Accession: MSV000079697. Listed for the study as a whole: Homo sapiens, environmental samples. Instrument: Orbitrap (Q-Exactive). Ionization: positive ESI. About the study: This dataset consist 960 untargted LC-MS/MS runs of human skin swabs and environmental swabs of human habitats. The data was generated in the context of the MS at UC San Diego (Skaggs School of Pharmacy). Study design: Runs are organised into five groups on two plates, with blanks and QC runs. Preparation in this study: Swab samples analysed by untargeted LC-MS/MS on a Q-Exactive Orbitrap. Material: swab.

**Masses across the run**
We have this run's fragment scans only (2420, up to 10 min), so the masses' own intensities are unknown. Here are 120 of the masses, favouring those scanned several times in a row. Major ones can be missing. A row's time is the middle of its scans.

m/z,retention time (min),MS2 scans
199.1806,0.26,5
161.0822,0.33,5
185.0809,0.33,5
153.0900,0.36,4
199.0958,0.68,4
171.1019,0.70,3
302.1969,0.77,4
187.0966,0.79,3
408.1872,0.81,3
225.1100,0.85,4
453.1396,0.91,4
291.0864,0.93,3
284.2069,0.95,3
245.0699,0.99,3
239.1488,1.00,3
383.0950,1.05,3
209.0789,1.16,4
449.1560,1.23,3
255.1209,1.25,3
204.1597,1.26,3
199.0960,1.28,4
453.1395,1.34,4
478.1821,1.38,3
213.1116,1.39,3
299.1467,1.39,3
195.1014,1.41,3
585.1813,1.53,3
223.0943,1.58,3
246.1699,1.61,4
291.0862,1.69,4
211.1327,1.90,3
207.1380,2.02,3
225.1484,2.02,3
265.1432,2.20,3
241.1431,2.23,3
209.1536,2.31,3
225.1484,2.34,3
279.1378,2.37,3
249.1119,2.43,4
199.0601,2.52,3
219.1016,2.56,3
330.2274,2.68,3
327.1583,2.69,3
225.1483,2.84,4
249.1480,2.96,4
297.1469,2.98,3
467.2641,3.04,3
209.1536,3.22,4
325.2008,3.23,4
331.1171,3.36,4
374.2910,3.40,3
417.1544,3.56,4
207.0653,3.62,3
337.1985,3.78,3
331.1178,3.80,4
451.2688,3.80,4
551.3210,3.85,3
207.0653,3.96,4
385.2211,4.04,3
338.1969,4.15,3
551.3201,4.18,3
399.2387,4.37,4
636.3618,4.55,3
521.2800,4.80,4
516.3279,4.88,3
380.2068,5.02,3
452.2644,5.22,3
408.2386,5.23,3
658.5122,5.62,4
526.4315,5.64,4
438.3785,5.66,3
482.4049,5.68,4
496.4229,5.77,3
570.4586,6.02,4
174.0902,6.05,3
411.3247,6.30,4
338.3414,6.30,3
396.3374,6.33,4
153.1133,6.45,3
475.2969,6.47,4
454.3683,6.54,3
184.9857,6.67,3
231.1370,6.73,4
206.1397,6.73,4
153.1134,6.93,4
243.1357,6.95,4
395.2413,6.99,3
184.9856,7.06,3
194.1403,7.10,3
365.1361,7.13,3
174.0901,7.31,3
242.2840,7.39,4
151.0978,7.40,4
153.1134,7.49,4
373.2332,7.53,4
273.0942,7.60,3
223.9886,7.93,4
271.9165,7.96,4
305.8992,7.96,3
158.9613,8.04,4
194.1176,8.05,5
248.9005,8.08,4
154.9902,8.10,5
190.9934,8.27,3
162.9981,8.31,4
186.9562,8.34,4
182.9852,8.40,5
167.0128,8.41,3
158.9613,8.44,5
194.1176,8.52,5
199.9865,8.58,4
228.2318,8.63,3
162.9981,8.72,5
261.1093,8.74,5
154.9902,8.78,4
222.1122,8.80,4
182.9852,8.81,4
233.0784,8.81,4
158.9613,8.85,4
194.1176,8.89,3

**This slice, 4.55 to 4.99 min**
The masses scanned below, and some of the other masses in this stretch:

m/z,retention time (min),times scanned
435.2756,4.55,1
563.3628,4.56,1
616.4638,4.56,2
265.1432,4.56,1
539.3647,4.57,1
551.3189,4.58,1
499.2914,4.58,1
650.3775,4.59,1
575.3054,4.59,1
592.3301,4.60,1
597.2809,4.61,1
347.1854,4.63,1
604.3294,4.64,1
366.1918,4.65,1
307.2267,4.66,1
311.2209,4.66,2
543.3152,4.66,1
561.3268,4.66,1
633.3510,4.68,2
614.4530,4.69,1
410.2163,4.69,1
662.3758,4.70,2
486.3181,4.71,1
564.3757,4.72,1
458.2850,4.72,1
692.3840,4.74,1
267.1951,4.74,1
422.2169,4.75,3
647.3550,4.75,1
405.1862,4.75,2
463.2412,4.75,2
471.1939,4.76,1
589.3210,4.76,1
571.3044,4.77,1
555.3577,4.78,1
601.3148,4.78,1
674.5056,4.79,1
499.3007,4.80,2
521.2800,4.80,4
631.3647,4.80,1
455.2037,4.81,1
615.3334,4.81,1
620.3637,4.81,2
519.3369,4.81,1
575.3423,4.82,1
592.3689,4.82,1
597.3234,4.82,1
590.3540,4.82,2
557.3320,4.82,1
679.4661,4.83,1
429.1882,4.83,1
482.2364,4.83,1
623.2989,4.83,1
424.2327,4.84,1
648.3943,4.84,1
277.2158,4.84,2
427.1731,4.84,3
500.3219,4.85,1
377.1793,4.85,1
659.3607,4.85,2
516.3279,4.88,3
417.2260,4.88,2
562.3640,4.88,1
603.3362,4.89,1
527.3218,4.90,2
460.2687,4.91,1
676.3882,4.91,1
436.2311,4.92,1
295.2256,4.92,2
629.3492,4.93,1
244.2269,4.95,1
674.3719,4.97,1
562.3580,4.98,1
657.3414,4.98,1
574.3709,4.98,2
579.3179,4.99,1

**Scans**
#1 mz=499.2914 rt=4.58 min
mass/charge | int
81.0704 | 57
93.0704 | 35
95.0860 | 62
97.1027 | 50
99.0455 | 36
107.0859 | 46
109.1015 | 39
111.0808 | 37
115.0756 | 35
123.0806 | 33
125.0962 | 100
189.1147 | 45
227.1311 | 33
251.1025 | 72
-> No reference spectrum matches. Candidate ion formulas, none certain: C27H39N4O5+, score 0.08. By mass alone: 115.0756 C6H11O2+, 111.0808 C7H11O+, 109.1015 C8H13+, 107.0859 C8H11+, 95.0860 C7H11+, 93.0704 C7H9+, 81.0704 C6H9+.

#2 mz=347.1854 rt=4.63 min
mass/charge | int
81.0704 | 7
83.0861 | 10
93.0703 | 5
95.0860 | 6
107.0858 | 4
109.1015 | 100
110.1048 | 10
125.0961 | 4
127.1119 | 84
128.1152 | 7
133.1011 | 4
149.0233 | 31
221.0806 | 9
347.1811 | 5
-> The ion is C20H27O5+.
Peaks: 81.0704 = C6H9+; 83.0861 = C6H11+; 93.0703 = C7H9+; 95.0860 = C7H11+; 107.0858 = C8H11+; 109.1015 = C8H13+; 127.1119 = C8H15O+; 149.0233 = C8H5O3+; 221.0806 = C12H13O4+

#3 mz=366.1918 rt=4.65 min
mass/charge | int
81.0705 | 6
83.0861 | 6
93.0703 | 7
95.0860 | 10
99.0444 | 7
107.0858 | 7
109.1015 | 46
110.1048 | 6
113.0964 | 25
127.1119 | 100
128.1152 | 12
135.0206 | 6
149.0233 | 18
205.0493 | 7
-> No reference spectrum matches. Candidate ion formulas, none certain: C19H28NO6+, score 0.52. If C19H28NO6+: fragment formulas: 205.0493 C11H9O4+, 149.0233 C8H5O3+, 127.1119 C8H15O+, 113.0964 C7H13O+, 109.1015 C8H13+, 107.0858 C8H11+, 99.0444 C5H7O2+, 95.0860 C7H11+, 93.0703 C7H9+, 83.0861 C6H11+, 81.0705 C6H9+.

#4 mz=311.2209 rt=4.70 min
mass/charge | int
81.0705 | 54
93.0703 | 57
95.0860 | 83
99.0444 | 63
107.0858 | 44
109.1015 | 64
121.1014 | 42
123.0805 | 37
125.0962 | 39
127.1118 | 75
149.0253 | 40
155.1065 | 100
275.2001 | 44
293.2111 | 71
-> The ion is C18H31O4+.
Peaks: 81.0705 = C6H9+; 93.0703 = C7H9+; 95.0860 = C7H11+; 99.0444 = C5H7O2+; 107.0858 = C8H11+; 109.1015 = C8H13+; 127.1118 = C8H15O+; 155.1065 = C9H15O2+; 275.2001 = C18H27O2+ (2 H2O lost); 293.2111 = C18H29O3+ (H2O lost)

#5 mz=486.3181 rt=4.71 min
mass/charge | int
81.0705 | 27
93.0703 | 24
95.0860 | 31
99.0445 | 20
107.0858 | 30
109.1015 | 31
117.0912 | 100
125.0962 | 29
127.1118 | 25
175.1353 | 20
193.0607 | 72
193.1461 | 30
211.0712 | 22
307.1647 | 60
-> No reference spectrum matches. No confident formula. By mass alone: 127.1118 C8H15O+, 117.0912 C6H13O2+, 109.1015 C8H13+, 107.0858 C8H11+, 99.0445 C5H7O2+, 95.0860 C7H11+, 93.0703 C7H9+, 81.0705 C6H9+.

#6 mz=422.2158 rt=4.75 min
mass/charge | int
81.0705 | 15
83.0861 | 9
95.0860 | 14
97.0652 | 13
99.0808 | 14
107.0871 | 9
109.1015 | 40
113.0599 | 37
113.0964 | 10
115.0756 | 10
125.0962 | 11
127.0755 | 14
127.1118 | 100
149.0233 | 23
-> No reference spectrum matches. No confident formula. By mass alone: 127.1118 C8H15O+, 127.0755 C7H11O2+, 115.0756 C6H11O2+, 113.0964 C7H13O+, 113.0599 C6H9O2+, 109.1015 C8H13+, 99.0808 C6H11O+, 97.0652 C6H9O+, 95.0860 C7H11+, 83.0861 C6H11+, 81.0705 C6H9+.

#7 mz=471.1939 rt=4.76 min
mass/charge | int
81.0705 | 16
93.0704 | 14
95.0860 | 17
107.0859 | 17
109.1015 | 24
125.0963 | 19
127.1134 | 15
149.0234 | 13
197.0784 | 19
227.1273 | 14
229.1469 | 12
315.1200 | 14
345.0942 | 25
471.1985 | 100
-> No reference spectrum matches. No confident formula. By mass alone: 109.1015 C8H13+, 107.0859 C8H11+, 95.0860 C7H11+, 93.0704 C7H9+, 81.0705 C6H9+.

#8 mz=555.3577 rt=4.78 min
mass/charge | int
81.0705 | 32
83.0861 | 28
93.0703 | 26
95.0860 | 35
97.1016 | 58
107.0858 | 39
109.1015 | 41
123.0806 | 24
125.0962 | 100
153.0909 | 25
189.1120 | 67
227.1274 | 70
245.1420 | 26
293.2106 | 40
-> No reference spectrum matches. Candidate ion formulas, none certain: C27H57O7P2+, score 0.18. By mass alone: 109.1015 C8H13+, 107.0858 C8H11+, 97.1016 C7H13+, 95.0860 C7H11+, 93.0703 C7H9+, 83.0861 C6H11+, 81.0705 C6H9+.

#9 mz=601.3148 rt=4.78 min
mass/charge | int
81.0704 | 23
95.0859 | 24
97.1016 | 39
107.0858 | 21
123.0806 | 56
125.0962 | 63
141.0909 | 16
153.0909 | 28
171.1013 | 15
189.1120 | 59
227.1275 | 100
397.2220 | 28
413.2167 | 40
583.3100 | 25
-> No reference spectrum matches. No confident formula. By mass alone: 107.0858 C8H11+, 97.1016 C7H13+, 95.0859 C7H11+, 81.0704 C6H9+.

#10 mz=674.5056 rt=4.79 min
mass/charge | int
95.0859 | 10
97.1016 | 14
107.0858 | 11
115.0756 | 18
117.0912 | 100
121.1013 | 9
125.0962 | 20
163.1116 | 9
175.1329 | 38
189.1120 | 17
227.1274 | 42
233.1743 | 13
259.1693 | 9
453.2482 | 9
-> [M+NH4]+ of C33H68O12; best candidate, uncertain: PPG (11), CC(O)COC(C)COC(C)COC(C)COC(C)COC(C)COC(C)COC(C)COC(C)COC(C)COC(C)CO. Likely class: Organooxygen compounds. This scan alone may not settle the call.
Peaks: 95.0859 = C7H11+; 97.1016 = C7H13+; 107.0858 = C8H11+; 115.0756 = C6H11O2+; 117.0912 = C6H13O2+; 163.1116 = C11H15O+; 175.1329 = C9H19O3+; 189.1120 = C9H17O4+; 227.1274 = C12H19O4+; 233.1743 = C12H25O4+; 259.1693 = C17H23O2+
Ranked candidates for C33H68O12 [M+NH4]+: PPG (11), CC(O)COC(C)COC(C)COC(C)COC(C)COC(C)COC(C)COC(C)COC(C)COC(C)COC(C)CO (0.66); other (0.34)

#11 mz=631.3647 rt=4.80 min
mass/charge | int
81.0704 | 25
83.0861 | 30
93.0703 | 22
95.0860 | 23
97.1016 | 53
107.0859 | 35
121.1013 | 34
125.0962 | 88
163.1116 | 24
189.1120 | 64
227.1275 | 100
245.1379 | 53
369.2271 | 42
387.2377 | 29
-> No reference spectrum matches. Candidate ion formulas, none certain: C39H51O7+, score 0.56. If right, neutral C39H50O7, [M+H]+. If C39H51O7+: fragment formulas: 387.2377 C20H35O7+, 369.2271 C20H33O6+, 245.1379 C12H21O5+, 227.1275 C12H19O4+, 189.1120 C9H17O4+, 163.1116 C11H15O+, 107.0859 C8H11+, 97.1016 C7H13+, 95.0860 C7H11+, 93.0703 C7H9+, 83.0861 C6H11+, 81.0704 C6H9+.

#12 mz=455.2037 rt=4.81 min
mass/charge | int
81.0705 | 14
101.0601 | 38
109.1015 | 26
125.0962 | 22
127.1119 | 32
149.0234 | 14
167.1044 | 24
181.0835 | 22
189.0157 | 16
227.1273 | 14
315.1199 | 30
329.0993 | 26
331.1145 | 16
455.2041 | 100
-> Ion formula probably C24H32NaO7+.
Peaks: 81.0705 = C6H9+; 101.0601 = C5H9O2+; 109.1015 = C8H13+; 127.1119 = C8H15O+; 149.0234 = C8H5O3+; 167.1044 = C8H16NaO2+; 181.0835 = C8H14NaO3+; 189.0157 = C8H6NaO4+; 227.1273 = C12H19O4+; 315.1199 = C16H20NaO5+; 329.0993 = C16H18NaO6+; 331.1145 = C16H20NaO6+; 455.2041 = C24H32NaO7+ precursor

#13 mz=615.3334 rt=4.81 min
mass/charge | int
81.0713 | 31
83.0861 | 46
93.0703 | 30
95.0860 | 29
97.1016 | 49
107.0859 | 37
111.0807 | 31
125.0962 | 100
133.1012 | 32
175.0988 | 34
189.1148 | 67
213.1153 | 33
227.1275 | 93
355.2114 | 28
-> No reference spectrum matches. Candidate ion formulas, none certain: C39H43N4O3+, score 0.13. By mass alone: 111.0807 C7H11O+, 107.0859 C8H11+, 97.1016 C7H13+, 95.0860 C7H11+, 93.0703 C7H9+, 83.0861 C6H11+.

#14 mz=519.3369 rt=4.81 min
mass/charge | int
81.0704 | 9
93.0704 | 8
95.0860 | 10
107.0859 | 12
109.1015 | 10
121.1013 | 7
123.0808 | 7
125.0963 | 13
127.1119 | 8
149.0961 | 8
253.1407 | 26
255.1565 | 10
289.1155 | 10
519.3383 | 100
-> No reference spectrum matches. No confident formula. By mass alone: 127.1119 C8H15O+, 109.1015 C8H13+, 107.0859 C8H11+, 95.0860 C7H11+, 93.0704 C7H9+, 81.0704 C6H9+.

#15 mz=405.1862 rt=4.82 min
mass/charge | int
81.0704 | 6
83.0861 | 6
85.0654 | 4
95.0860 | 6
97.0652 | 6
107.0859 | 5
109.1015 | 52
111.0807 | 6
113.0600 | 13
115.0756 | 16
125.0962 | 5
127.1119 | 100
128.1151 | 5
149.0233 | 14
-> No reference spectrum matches. No confident formula. By mass alone: 127.1119 C8H15O+, 115.0756 C6H11O2+, 113.0600 C6H9O2+, 111.0807 C7H11O+, 109.1015 C8H13+, 97.0652 C6H9O+, 95.0860 C7H11+, 83.0861 C6H11+, 81.0704 C6H9+.

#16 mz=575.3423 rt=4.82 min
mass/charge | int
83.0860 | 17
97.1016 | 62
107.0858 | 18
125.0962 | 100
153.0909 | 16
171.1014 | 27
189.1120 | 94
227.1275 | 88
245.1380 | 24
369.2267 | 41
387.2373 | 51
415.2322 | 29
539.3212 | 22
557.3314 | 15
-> Ion formula probably C29H51O11+.
Peaks: 83.0860 = C6H11+; 97.1016 = C7H13+; 107.0858 = C8H11+; 153.0909 = C9H13O2+; 171.1014 = C9H15O3+; 189.1120 = C9H17O4+; 227.1275 = C12H19O4+; 245.1380 = C12H21O5+; 369.2267 = C20H33O6+; 387.2373 = C20H35O7+; 415.2322 = C21H35O8+; 539.3212 = C29H47O9+ (2 H2O lost); 557.3314 = C29H49O10+ (H2O lost)

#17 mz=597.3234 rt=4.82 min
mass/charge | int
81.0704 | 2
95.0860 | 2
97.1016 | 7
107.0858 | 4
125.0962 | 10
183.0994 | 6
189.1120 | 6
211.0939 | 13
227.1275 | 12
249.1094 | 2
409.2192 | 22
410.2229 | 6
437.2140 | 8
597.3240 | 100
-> Ion formula probably C29H50NaO11+.
Peaks: 81.0704 = C6H9+; 95.0860 = C7H11+; 97.1016 = C7H13+; 107.0858 = C8H11+; 183.0994 = C8H16NaO3+; 189.1120 = C9H17O4+; 211.0939 = C9H16NaO4+; 227.1275 = C12H19O4+; 249.1094 = C12H18NaO4+; 409.2192 = C20H34NaO7+; 437.2140 = C21H34NaO8+; 597.3240 = C29H50NaO11+ precursor

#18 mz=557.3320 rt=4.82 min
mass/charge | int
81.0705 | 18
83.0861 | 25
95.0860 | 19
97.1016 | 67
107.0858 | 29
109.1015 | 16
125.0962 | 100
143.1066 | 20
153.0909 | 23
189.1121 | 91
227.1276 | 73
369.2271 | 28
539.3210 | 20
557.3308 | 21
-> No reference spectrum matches. Candidate ion formulas, none certain: C29H49O10+, score 0.90. If C29H49O10+: peaks explained: 539.3210 C29H47O9+, 369.2271 C20H33O6+, 227.1276 C12H19O4+, 189.1121 C9H17O4+, 153.0909 C9H13O2+, 143.1066 C8H15O2+, 109.1015 C8H13+, 107.0858 C8H11+, 97.1016 C7H13+, 95.0860 C7H11+, 83.0861 C6H11+, 81.0705 C6H9+. Neutral losses: H2O to 539.3210.

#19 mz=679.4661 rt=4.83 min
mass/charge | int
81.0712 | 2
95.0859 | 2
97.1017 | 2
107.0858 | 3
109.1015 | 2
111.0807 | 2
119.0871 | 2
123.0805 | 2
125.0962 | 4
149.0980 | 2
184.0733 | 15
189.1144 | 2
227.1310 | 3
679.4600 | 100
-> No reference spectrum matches. No confident formula. By mass alone: 111.0807 C7H11O+, 109.1015 C8H13+, 107.0858 C8H11+, 97.1017 C7H13+, 95.0859 C7H11+.

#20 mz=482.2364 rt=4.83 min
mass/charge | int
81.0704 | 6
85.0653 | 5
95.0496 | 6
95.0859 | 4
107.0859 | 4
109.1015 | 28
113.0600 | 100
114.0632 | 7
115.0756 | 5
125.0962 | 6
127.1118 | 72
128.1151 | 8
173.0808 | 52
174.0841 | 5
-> Ion formula probably C24H36NO9+.
Peaks: 81.0704 = C6H9+; 85.0653 = C5H9O+; 95.0496 = C6H7O+; 95.0859 = C7H11+; 107.0859 = C8H11+; 109.1015 = C8H13+; 113.0600 = C6H9O2+; 115.0756 = C6H11O2+; 127.1118 = C8H15O+; 173.0808 = C8H13O4+

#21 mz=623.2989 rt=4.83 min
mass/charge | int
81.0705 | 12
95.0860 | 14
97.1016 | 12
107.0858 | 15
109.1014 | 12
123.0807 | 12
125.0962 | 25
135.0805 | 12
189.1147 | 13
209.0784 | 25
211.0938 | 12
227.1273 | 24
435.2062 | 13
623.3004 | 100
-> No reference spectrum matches. No confident formula. By mass alone: 109.1014 C8H13+, 107.0858 C8H11+, 97.1016 C7H13+, 95.0860 C7H11+, 81.0705 C6H9+.

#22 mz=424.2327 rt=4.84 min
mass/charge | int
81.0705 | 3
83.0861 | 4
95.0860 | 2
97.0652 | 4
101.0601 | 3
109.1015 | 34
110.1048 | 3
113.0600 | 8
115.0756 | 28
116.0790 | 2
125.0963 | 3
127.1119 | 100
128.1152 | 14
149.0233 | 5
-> Ion formula probably C22H34NO7+.
Peaks: 97.0652 = C6H9O+; 109.1015 = C8H13+; 113.0600 = C6H9O2+; 115.0756 = C6H11O2+; 127.1119 = C8H15O+; 149.0233 = C8H5O3+

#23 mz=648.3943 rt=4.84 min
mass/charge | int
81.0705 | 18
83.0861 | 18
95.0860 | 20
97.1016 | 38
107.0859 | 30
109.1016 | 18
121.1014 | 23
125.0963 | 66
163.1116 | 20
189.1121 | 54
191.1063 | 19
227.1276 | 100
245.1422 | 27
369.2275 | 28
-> Ion formula probably C32H58NO12+.
Peaks: 81.0705 = C6H9+; 83.0861 = C6H11+; 95.0860 = C7H11+; 97.1016 = C7H13+; 107.0859 = C8H11+; 109.1016 = C8H13+; 163.1116 = C11H15O+; 189.1121 = C9H17O4+; 191.1063 = C12H15O2+; 227.1276 = C12H19O4+; 245.1422 = C15H19NO2+•; 369.2275 = C20H33O6+

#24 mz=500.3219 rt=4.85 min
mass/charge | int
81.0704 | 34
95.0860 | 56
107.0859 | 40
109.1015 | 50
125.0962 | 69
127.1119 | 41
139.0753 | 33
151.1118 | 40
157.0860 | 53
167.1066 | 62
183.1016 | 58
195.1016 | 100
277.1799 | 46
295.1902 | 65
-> The ion is C26H46NO8+. This scan alone may not settle the call.
Peaks: 81.0704 = C6H9+; 95.0860 = C7H11+; 107.0859 = C8H11+; 109.1015 = C8H13+; 127.1119 = C8H15O+; 139.0753 = C8H11O2+; 151.1118 = C10H15O+; 157.0860 = C8H13O3+; 167.1066 = C10H15O2+; 183.1016 = C10H15O3+; 195.1016 = C11H15O3+; 277.1799 = C17H25O3+; 295.1902 = C17H27O4+

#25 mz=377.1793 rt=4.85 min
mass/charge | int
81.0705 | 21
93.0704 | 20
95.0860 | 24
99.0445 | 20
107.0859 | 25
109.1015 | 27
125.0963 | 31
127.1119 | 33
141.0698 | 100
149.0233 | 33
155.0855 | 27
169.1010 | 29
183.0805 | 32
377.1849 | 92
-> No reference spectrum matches. No confident formula. By mass alone: 169.1010 C13H13+, 155.0855 C12H11+, 141.0698 C11H9+, 127.1119 C8H15O+, 109.1015 C8H13+, 107.0859 C8H11+, 99.0445 C5H7O2+, 95.0860 C7H11+, 93.0704 C7H9+, 81.0705 C6H9+.

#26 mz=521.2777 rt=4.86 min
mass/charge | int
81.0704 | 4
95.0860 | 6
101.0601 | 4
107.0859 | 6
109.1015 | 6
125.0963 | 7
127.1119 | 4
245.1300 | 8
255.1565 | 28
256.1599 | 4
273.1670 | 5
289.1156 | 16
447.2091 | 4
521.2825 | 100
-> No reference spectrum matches. No confident formula. By mass alone: 127.1119 C8H15O+, 109.1015 C8H13+, 107.0859 C8H11+, 101.0601 C5H9O2+, 95.0860 C7H11+, 81.0704 C6H9+.

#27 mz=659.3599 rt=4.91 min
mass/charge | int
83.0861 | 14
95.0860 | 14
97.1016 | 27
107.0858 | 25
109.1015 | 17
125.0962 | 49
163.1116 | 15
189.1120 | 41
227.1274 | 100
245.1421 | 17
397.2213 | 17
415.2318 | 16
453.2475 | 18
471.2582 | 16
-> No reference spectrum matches. No confident formula. By mass alone: 109.1015 C8H13+, 107.0858 C8H11+, 97.1016 C7H13+, 95.0860 C7H11+, 83.0861 C6H11+.

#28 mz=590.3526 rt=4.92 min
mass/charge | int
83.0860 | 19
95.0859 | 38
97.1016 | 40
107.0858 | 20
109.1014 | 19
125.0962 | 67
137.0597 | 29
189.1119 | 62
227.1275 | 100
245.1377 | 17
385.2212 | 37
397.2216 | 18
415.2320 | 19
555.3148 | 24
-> Ion formula probably C29H52NO11+.
Peaks: 83.0860 = C6H11+; 95.0859 = C7H11+; 97.1016 = C7H13+; 107.0858 = C8H11+; 109.1014 = C8H13+; 137.0597 = C8H9O2+; 189.1119 = C9H17O4+; 227.1275 = C12H19O4+; 245.1377 = C12H21O5+; 385.2212 = C20H33O7+; 397.2216 = C21H33O7+; 415.2320 = C21H35O8+; 555.3148 = C29H47O10+ (H2O + NH3 lost)

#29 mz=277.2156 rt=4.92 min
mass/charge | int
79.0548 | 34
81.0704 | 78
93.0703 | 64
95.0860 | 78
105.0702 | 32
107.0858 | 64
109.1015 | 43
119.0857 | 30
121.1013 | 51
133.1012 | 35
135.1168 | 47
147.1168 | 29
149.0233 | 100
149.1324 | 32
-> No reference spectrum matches. No confident formula. By mass alone: 149.1324 C11H17+, 147.1168 C11H15+, 135.1168 C10H15+, 119.0857 C9H11+, 109.1015 C8H13+, 107.0858 C8H11+, 105.0702 C8H9+, 95.0860 C7H11+, 93.0703 C7H9+, 81.0704 C6H9+, 79.0548 C6H7+.

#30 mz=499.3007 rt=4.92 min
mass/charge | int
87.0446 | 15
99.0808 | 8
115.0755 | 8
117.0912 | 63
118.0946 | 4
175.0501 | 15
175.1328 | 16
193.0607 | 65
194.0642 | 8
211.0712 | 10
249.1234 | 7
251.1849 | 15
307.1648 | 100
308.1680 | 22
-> Ion formula probably C28H44NaO6+. The call may need more than this one scan.

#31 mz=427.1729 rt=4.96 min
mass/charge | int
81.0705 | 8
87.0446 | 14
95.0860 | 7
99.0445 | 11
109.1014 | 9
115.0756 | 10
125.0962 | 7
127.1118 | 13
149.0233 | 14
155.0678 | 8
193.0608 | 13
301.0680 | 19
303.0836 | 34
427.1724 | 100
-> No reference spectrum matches. Candidate ion formulas, none certain: C22H28NaO7+, score 0.23. By mass alone: 127.1118 C8H15O+, 115.0756 C6H11O2+, 109.1014 C8H13+, 99.0445 C5H7O2+, 95.0860 C7H11+, 87.0446 C4H7O2+, 81.0705 C6H9+.

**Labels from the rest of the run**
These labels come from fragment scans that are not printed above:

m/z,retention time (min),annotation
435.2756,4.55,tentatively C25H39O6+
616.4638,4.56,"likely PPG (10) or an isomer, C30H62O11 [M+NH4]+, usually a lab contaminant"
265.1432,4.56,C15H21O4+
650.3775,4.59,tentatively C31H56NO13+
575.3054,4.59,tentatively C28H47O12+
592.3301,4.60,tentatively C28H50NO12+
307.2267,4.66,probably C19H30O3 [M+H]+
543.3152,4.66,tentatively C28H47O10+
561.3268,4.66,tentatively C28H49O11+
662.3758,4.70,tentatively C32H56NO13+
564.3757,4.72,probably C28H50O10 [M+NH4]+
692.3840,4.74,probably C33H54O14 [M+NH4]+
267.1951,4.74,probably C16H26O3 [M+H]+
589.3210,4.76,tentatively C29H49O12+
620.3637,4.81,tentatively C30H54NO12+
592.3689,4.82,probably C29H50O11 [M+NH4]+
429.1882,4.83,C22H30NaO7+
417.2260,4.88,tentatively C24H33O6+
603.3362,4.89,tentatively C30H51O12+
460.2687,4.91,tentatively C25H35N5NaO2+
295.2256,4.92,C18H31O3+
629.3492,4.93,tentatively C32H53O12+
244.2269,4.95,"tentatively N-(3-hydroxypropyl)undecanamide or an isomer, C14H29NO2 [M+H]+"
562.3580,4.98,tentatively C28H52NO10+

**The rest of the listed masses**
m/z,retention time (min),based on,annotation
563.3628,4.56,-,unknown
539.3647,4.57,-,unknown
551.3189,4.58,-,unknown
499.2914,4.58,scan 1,unknown
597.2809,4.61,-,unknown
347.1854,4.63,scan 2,C20H27O5+
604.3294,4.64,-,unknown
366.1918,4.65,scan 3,unknown
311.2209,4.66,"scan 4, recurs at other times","C18H31O4+ (perhaps background, or a peak's tail)"
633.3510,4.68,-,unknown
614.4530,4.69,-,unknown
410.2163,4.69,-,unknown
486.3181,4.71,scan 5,unknown
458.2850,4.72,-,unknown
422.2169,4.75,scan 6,unknown
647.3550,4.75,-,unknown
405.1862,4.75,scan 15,unknown
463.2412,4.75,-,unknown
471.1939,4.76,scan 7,unknown
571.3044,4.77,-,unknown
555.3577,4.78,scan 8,unknown
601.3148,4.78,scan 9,unknown
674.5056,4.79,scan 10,"tentatively PPG (11), C33H68O12 [M+NH4]+, usually a lab contaminant"
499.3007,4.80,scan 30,tentatively C28H44NaO6+
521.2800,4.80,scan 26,unknown
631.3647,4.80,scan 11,unknown
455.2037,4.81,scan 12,tentatively C24H32NaO7+
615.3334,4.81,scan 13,unknown
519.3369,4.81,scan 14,unknown
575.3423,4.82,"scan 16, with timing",probably [M+H]+ of the molecule that gives 592.3689 (C29H50O11)
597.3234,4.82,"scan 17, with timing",probably [M+Na]+ of the molecule that gives 592.3689 (C29H50O11)
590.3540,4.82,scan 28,tentatively C29H52NO11+
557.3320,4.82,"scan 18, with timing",probably [M+H-H2O]+ of the molecule that gives 592.3689 (C29H50O11)
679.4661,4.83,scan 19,unknown
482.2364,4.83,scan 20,tentatively C24H36NO9+
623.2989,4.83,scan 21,unknown
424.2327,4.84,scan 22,tentatively C22H34NO7+
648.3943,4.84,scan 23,tentatively C32H58NO12+
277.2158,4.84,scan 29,unknown
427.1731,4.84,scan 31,unknown
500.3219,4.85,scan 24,probably C26H46NO8+
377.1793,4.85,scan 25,unknown
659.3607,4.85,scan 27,unknown
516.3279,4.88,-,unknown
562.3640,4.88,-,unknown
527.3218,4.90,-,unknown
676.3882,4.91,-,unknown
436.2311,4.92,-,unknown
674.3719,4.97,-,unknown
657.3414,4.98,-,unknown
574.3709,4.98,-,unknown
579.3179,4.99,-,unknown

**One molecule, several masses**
- At 4.82 min, 4 masses probably come from one molecule, C29H50O11: 592.3689 [M+NH4]+, 575.3423 [M+H]+, 597.3234 [M+Na]+ and 557.3320 [M+H-H2O]+.